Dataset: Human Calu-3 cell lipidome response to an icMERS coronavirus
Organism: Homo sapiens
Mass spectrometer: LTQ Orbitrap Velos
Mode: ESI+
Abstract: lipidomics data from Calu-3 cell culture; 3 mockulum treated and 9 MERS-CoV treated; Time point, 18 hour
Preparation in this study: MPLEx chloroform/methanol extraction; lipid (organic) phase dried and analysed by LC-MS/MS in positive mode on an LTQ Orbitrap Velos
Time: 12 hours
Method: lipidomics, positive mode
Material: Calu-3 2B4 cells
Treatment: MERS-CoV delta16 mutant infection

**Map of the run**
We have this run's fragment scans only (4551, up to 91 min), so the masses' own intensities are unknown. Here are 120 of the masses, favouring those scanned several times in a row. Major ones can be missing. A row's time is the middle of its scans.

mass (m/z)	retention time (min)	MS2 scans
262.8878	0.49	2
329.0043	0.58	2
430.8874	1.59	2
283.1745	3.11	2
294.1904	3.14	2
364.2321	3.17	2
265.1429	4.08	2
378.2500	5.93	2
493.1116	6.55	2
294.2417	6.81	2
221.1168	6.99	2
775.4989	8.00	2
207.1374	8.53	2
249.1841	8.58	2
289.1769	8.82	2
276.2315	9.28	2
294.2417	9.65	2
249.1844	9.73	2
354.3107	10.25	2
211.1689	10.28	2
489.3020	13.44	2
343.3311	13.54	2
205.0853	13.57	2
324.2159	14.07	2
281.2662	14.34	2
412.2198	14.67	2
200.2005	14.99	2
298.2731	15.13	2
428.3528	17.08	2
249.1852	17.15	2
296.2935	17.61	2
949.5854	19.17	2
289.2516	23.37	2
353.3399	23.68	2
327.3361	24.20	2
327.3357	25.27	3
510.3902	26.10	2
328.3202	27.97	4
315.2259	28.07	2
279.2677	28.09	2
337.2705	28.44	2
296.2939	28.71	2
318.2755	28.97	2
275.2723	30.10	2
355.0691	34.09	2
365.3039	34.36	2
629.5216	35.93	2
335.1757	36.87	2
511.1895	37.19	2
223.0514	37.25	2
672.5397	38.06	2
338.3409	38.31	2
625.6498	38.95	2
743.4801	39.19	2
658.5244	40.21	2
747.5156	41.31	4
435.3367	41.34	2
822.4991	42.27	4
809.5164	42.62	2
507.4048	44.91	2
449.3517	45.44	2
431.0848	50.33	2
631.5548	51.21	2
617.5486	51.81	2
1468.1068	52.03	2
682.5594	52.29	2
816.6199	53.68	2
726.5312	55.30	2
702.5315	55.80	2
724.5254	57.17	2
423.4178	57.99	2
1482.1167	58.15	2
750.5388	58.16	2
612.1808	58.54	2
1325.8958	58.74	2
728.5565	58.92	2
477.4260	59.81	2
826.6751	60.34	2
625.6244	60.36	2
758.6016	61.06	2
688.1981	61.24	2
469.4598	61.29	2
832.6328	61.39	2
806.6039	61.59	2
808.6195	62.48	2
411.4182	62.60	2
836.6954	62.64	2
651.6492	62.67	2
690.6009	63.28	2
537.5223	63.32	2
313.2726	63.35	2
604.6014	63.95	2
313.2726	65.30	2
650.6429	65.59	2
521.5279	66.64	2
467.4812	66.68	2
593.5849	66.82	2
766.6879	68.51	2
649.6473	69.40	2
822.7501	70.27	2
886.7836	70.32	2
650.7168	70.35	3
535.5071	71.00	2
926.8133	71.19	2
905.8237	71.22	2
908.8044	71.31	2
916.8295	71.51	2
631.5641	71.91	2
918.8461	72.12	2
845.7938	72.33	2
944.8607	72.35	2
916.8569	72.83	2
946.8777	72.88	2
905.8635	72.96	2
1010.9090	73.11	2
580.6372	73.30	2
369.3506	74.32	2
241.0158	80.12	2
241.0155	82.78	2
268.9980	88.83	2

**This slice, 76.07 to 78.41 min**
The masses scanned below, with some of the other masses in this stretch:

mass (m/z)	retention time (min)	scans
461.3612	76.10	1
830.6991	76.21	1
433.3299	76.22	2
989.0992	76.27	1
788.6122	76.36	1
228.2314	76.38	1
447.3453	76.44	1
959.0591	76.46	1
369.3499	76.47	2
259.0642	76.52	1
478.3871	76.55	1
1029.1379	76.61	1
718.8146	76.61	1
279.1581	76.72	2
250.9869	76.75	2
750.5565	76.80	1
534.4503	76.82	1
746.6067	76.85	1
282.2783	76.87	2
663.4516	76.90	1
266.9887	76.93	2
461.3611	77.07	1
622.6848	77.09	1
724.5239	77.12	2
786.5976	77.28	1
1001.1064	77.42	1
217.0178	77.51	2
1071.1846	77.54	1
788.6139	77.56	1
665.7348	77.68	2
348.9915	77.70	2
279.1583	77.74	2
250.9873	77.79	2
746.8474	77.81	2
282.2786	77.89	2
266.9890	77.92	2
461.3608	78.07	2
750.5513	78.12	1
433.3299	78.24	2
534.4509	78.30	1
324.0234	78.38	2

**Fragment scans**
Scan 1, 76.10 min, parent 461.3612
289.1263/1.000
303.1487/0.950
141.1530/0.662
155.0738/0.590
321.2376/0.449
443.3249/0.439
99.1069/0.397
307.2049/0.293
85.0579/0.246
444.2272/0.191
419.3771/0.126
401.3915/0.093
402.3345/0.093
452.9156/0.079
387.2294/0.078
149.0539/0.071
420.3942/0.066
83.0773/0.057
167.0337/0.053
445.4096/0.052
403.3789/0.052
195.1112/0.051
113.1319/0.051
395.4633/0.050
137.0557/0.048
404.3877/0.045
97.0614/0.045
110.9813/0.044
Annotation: Tentative composition C29H49O4+. A better scan would help confirm this. Some main peaks are unassigned, so the spectrum may be mixed.

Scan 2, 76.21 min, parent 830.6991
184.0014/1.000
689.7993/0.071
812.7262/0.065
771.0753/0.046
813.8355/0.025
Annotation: Tentative composition C48H97NO7P+. A better scan would help confirm this.

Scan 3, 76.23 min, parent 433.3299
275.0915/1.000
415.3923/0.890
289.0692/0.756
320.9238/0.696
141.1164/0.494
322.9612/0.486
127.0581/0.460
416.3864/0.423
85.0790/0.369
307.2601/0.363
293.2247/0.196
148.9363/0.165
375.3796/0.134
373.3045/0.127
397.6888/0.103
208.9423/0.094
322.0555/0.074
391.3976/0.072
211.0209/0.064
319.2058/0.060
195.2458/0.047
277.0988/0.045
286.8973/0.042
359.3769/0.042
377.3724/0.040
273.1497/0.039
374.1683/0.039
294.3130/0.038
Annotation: Tentative composition C27H45O4+. A better scan would help confirm this. Some main peaks are unassigned, so the spectrum may be mixed.

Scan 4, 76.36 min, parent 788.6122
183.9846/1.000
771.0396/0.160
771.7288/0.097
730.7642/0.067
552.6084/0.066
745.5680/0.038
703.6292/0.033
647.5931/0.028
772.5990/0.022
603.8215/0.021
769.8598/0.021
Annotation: Tentative composition C44H87NO8P+. A better scan would help confirm this. Some main peaks are unassigned, so the spectrum may be mixed.

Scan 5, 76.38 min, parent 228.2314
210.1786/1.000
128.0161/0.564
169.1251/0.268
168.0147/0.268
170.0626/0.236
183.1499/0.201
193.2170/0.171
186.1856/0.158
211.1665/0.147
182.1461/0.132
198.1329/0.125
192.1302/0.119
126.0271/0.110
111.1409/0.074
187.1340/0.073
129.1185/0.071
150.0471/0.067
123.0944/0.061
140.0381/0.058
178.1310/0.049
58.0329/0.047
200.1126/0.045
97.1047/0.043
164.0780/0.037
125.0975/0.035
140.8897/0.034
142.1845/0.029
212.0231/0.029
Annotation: Tentative composition C14H30NO+. Some main peaks are unassigned, so the spectrum may be mixed.

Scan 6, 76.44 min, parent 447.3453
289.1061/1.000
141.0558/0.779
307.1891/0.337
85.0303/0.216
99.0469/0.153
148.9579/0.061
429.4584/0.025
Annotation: Tentative composition C28H47O4+. A better scan would help confirm this. Some main peaks are unassigned, so the spectrum may be mixed.

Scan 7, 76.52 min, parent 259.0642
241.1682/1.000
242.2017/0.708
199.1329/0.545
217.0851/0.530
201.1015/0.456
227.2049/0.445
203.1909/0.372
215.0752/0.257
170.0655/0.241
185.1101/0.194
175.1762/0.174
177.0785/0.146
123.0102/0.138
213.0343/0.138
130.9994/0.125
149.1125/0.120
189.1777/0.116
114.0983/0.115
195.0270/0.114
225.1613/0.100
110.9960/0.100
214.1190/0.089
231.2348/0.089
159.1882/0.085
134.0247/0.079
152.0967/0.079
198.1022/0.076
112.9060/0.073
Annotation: Precursor loses CO2 to 215.0752. Formula: undetermined. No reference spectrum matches.

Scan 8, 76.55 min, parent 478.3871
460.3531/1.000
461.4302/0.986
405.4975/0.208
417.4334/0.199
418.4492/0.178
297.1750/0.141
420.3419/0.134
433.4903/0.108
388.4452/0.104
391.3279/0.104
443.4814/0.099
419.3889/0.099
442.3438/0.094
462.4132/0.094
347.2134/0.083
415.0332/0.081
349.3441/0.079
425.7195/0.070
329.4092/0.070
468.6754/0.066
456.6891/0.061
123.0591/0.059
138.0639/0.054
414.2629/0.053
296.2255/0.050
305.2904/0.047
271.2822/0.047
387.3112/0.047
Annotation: Tentative composition C29H52NO4+.

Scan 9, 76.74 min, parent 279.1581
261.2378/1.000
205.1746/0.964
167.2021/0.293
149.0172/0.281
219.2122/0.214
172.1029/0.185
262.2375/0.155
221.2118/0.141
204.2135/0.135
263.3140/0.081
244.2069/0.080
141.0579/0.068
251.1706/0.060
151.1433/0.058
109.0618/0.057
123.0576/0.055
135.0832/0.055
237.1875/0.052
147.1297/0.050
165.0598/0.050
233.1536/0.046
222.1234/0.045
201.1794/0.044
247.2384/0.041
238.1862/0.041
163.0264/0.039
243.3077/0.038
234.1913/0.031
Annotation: Composition C16H23O4+; not identified further. A better scan would help confirm this. Some main peaks are unassigned, so the spectrum may be mixed.

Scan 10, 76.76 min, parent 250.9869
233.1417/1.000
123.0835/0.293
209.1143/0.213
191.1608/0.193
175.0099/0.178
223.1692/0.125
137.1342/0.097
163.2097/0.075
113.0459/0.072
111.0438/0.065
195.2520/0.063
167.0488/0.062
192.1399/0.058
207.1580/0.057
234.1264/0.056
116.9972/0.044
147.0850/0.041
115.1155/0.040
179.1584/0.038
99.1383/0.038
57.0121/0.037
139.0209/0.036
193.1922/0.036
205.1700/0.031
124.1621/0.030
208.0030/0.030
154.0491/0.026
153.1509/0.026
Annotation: Likely inorganic or metal-containing ion. A better scan would help confirm this. Estimated probability 0.78.

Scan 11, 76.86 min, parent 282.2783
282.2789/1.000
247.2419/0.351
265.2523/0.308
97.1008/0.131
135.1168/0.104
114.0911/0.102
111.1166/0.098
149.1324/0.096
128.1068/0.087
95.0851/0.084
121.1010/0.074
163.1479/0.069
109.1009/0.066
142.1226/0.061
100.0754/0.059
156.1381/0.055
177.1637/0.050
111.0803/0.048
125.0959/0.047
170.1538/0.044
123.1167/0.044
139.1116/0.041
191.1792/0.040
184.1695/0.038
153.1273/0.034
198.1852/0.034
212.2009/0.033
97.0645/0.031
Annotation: A weak lead: FA 18:1 amide, C18H35NO, [M+H]+. Estimated probability 0.61.
Annotated peaks:
95.0851 C7H11+
97.0645 C6H9O+
97.1008 C7H13+
100.0754 C5H10NO+
109.1009 C8H13+
111.0803 C7H11O+
111.1166 C8H15+
114.0911 C6H12NO+
121.1010 C9H13+
123.1167 C9H15+
125.0959 C8H13O+
128.1068 C7H14NO+
135.1168 C10H15+
139.1116 C9H15O+
142.1226 C8H16NO+
149.1324 C11H17+
153.1273 C10H17O+
156.1381 C9H18NO+
170.1538 C10H20NO+
184.1695 C11H22NO+ (C7H14 lost)
198.1852 C12H24NO+ (C6H12 lost)
212.2009 C13H26NO+ (C5H10 lost)
247.2419 C18H31+ (H2O + NH3 lost)
265.2523 C18H33O+ (NH3 lost)
282.2789 C18H36NO+ precursor

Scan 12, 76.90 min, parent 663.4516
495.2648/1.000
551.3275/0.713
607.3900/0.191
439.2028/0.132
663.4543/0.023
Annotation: Tentatively Tris(2,4-di-tert-butylphenyl)phosphate, CC(C)(C)c1ccc(OP(=O)(Oc2ccc(C(C)(C)C)cc2C(C)(C)C)Oc2ccc(C(C)(C)C)cc2C(C)(C)C)c(C(C)(C)C)c1 (C42H63O4P, [M+H]+). Estimated probability 0.54. Likely class: Organic phosphoric acids and derivatives.
Annotated peaks:
439.2028 C26H32O4P+
495.2648 C30H40O4P+
551.3275 C34H48O4P+
607.3900 C38H56O4P+ (C4H8 lost)
663.4543 C42H64O4P+ precursor
Candidates for C42H63O4P [M+H]+, with the chance of each:
0.54 Tris(2,4-di-tert-butylphenyl)phosphate, CC(C)(C)c1ccc(OP(=O)(Oc2ccc(C(C)(C)C)cc2C(C)(C)C)Oc2ccc(C(C)(C)C)cc2C(C)(C)C)c(C(C)(C)C)c1
0.04 tris(3,5-ditert-butylphenyl) phosphate, CC(C)(C)c1cc(OP(=O)(Oc2cc(C(C)(C)C)cc(C(C)(C)C)c2)Oc2cc(C(C)(C)C)cc(C(C)(C)C)c2)cc(C(C)(C)C)c1
0.42 something else

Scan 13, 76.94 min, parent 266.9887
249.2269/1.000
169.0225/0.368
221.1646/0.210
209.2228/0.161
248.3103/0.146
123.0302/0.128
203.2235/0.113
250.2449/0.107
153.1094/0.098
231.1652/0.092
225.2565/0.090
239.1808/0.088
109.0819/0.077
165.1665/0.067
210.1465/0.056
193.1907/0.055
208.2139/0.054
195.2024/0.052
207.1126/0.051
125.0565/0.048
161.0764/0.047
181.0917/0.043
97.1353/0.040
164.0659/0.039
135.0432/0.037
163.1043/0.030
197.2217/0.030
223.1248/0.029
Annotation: Likely inorganic or metal-containing ion. A better scan would help confirm this. Estimated probability 0.78.

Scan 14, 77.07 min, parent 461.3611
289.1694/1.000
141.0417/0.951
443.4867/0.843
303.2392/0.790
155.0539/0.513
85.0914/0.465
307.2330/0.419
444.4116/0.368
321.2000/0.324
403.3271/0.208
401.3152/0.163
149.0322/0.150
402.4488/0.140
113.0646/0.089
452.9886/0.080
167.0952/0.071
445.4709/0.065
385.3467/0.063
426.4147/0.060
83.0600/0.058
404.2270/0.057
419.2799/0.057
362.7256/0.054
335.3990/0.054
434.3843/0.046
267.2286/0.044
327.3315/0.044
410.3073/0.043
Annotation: Tentative composition C29H49O4+. A better scan would help confirm this. Some main peaks are unassigned, so the spectrum may be mixed.

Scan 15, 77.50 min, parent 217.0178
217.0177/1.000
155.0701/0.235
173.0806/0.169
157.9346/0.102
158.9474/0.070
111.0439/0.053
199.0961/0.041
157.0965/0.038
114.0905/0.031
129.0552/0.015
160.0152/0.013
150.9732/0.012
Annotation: Fragments with one fitting formula: 111.0439 C6H7O2+. Formula: undetermined. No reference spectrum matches.

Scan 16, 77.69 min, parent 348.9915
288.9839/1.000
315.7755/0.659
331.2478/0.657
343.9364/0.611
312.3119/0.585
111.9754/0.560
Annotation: Likely inorganic or metal-containing ion. Estimated probability 0.65.

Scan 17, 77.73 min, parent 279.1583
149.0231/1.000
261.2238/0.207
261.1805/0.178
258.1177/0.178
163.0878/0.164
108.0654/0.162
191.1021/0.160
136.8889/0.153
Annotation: C16H23O4+; most likely C16H22O4 as [M+H]+. No structure assigned.

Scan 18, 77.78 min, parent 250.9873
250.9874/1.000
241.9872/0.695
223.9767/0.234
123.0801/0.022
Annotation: Likely inorganic or metal-containing ion. Estimated probability 0.80.

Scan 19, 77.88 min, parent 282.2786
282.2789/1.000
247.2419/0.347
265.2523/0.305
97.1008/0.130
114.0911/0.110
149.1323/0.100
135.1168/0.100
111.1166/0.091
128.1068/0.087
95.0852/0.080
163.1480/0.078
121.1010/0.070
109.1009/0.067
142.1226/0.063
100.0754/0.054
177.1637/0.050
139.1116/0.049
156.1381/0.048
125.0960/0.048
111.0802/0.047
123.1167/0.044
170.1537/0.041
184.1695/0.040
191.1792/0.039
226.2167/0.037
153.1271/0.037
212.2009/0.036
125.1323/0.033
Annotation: A weak lead: FA 18:1 amide, C18H35NO, [M+H]+. Estimated probability 0.61.
Annotated peaks:
95.0852 C7H11+
97.1008 C7H13+
100.0754 C5H10NO+
109.1009 C8H13+
111.0802 C7H11O+
111.1166 C8H15+
114.0911 C6H12NO+
121.1010 C9H13+
123.1167 C9H15+
125.0960 C8H13O+
125.1323 C9H17+
128.1068 C7H14NO+
135.1168 C10H15+
139.1116 C9H15O+
142.1226 C8H16NO+
149.1323 C11H17+
153.1271 C10H17O+
156.1381 C9H18NO+
170.1537 C10H20NO+
184.1695 C11H22NO+ (C7H14 lost)
212.2009 C13H26NO+ (C5H10 lost)
226.2167 C14H28NO+ (C4H8 lost)
247.2419 C18H31+ (H2O + NH3 lost)
265.2523 C18H33O+ (NH3 lost)
282.2789 C18H36NO+ precursor

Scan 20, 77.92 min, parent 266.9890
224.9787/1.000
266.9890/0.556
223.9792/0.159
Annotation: Likely inorganic or metal-containing ion. Estimated probability 0.80.

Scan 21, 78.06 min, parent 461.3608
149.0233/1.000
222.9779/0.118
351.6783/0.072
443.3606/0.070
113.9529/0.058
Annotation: C29H49O4+; most likely C29H48O4 as [M+H]+. No structure assigned. Estimated probability 0.72. Likely class: Benzene and substituted derivatives.
Annotated peaks:
149.0233 C8H5O3+
Candidates for C29H48O4 [M+H]+, with the chance of each:
0.27 1-O-decyl 2-O-undecyl benzene-1,2-dicarboxylate, CCCCCCCCCCCOC(=O)c1ccccc1C(=O)OCCCCCCCCCC
0.06 1-O-decyl 2-O-(9-methyldecyl) benzene-1,2-dicarboxylate, CCCCCCCCCCOC(=O)c1ccccc1C(=O)OCCCCCCCCC(C)C
0.05 1-O-hexadecyl 2-O-(3-methylbutyl) benzene-1,2-dicarboxylate, CCCCCCCCCCCCCCCCOC(=O)c1ccccc1C(=O)OCCC(C)C
0.04 2-O-(8-methylnonyl) 1-O-undecyl benzene-1,2-dicarboxylate, CCCCCCCCCCCOC(=O)c1ccccc1C(=O)OCCCCCCCC(C)C
0.04 2-O-hexan-3-yl 1-O-pentadecyl benzene-1,2-dicarboxylate, CCCCCCCCCCCCCCCOC(=O)c1ccccc1C(=O)OC(CC)CCC
0.54 something else

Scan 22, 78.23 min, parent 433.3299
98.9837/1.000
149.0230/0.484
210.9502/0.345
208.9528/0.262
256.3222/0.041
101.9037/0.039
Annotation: Tentative composition C27H45O4+. A better scan would help confirm this. Some main peaks are unassigned, so the spectrum may be mixed.

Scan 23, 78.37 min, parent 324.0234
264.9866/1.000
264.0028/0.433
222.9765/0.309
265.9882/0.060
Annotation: Precursor loses C2H4O2 to 264.0028. Ranked ion formulas (unconfirmed): C11H12NNaO7P+, score 0.30; C6H16NO10P2+, score 0.11. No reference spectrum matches.

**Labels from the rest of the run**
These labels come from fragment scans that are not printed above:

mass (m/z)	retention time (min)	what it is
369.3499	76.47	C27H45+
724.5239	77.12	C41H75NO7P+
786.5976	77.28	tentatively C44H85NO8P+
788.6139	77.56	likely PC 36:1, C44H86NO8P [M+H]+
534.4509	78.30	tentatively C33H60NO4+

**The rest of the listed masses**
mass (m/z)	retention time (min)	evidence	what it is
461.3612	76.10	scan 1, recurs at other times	tentatively C29H49O4+ (the spectrum may be mixed) (perhaps background, or a peak's tail)
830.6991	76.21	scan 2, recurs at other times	tentatively C48H97NO7P+ (perhaps background, or a peak's tail)
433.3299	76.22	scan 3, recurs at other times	tentatively C27H45O4+ (the spectrum may be mixed) (perhaps background, or a peak's tail)
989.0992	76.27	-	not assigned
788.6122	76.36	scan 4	tentatively C44H87NO8P+ (the spectrum may be mixed)
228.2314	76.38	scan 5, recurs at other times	tentatively C14H30NO+ (the spectrum may be mixed) (perhaps background, or a peak's tail)
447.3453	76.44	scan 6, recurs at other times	tentatively C28H47O4+ (the spectrum may be mixed) (perhaps background, or a peak's tail)
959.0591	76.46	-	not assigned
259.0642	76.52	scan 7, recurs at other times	not assigned (perhaps background, or a peak's tail)
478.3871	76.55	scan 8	tentatively C29H52NO4+
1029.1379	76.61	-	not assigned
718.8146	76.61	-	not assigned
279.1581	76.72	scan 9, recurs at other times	probably C16H23O4+ (the spectrum may be mixed) (perhaps background, or a peak's tail)
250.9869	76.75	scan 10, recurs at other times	probably an inorganic or metal-containing ion (perhaps background, or a peak's tail)
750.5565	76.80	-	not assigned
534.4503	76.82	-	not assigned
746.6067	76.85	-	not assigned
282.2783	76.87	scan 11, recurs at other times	tentatively FA 18:1 amide, C18H35NO [M+H]+, usually a lab contaminant (perhaps background, or a peak's tail)
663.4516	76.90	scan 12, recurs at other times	tentatively Tris(2,4-di-tert-butylphenyl)phosphate, C42H63O4P [M+H]+, usually a lab contaminant (perhaps background, or a peak's tail)
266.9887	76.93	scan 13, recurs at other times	probably an inorganic or metal-containing ion (perhaps background, or a peak's tail)
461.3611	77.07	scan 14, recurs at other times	tentatively C29H49O4+ (the spectrum may be mixed) (perhaps background, or a peak's tail)
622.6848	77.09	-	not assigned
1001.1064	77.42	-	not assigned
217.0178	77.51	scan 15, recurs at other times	not assigned (perhaps background, or a peak's tail)
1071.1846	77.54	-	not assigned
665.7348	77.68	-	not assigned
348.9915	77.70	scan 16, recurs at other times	probably an inorganic or metal-containing ion (perhaps background, or a peak's tail)
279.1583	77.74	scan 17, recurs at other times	probably C16H22O4 [M+H]+ (perhaps background, or a peak's tail)
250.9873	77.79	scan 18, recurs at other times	probably an inorganic or metal-containing ion (perhaps background, or a peak's tail)
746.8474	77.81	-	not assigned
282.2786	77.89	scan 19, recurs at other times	tentatively FA 18:1 amide, C18H35NO [M+H]+, usually a lab contaminant (perhaps background, or a peak's tail)
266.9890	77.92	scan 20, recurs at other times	probably an inorganic or metal-containing ion (perhaps background, or a peak's tail)
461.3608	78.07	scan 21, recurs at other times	probably C29H48O4 [M+H]+ (perhaps background, or a peak's tail)
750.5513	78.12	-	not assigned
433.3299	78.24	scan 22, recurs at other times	tentatively C27H45O4+ (the spectrum may be mixed) (perhaps background, or a peak's tail)
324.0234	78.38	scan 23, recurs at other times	not assigned (perhaps background, or a peak's tail)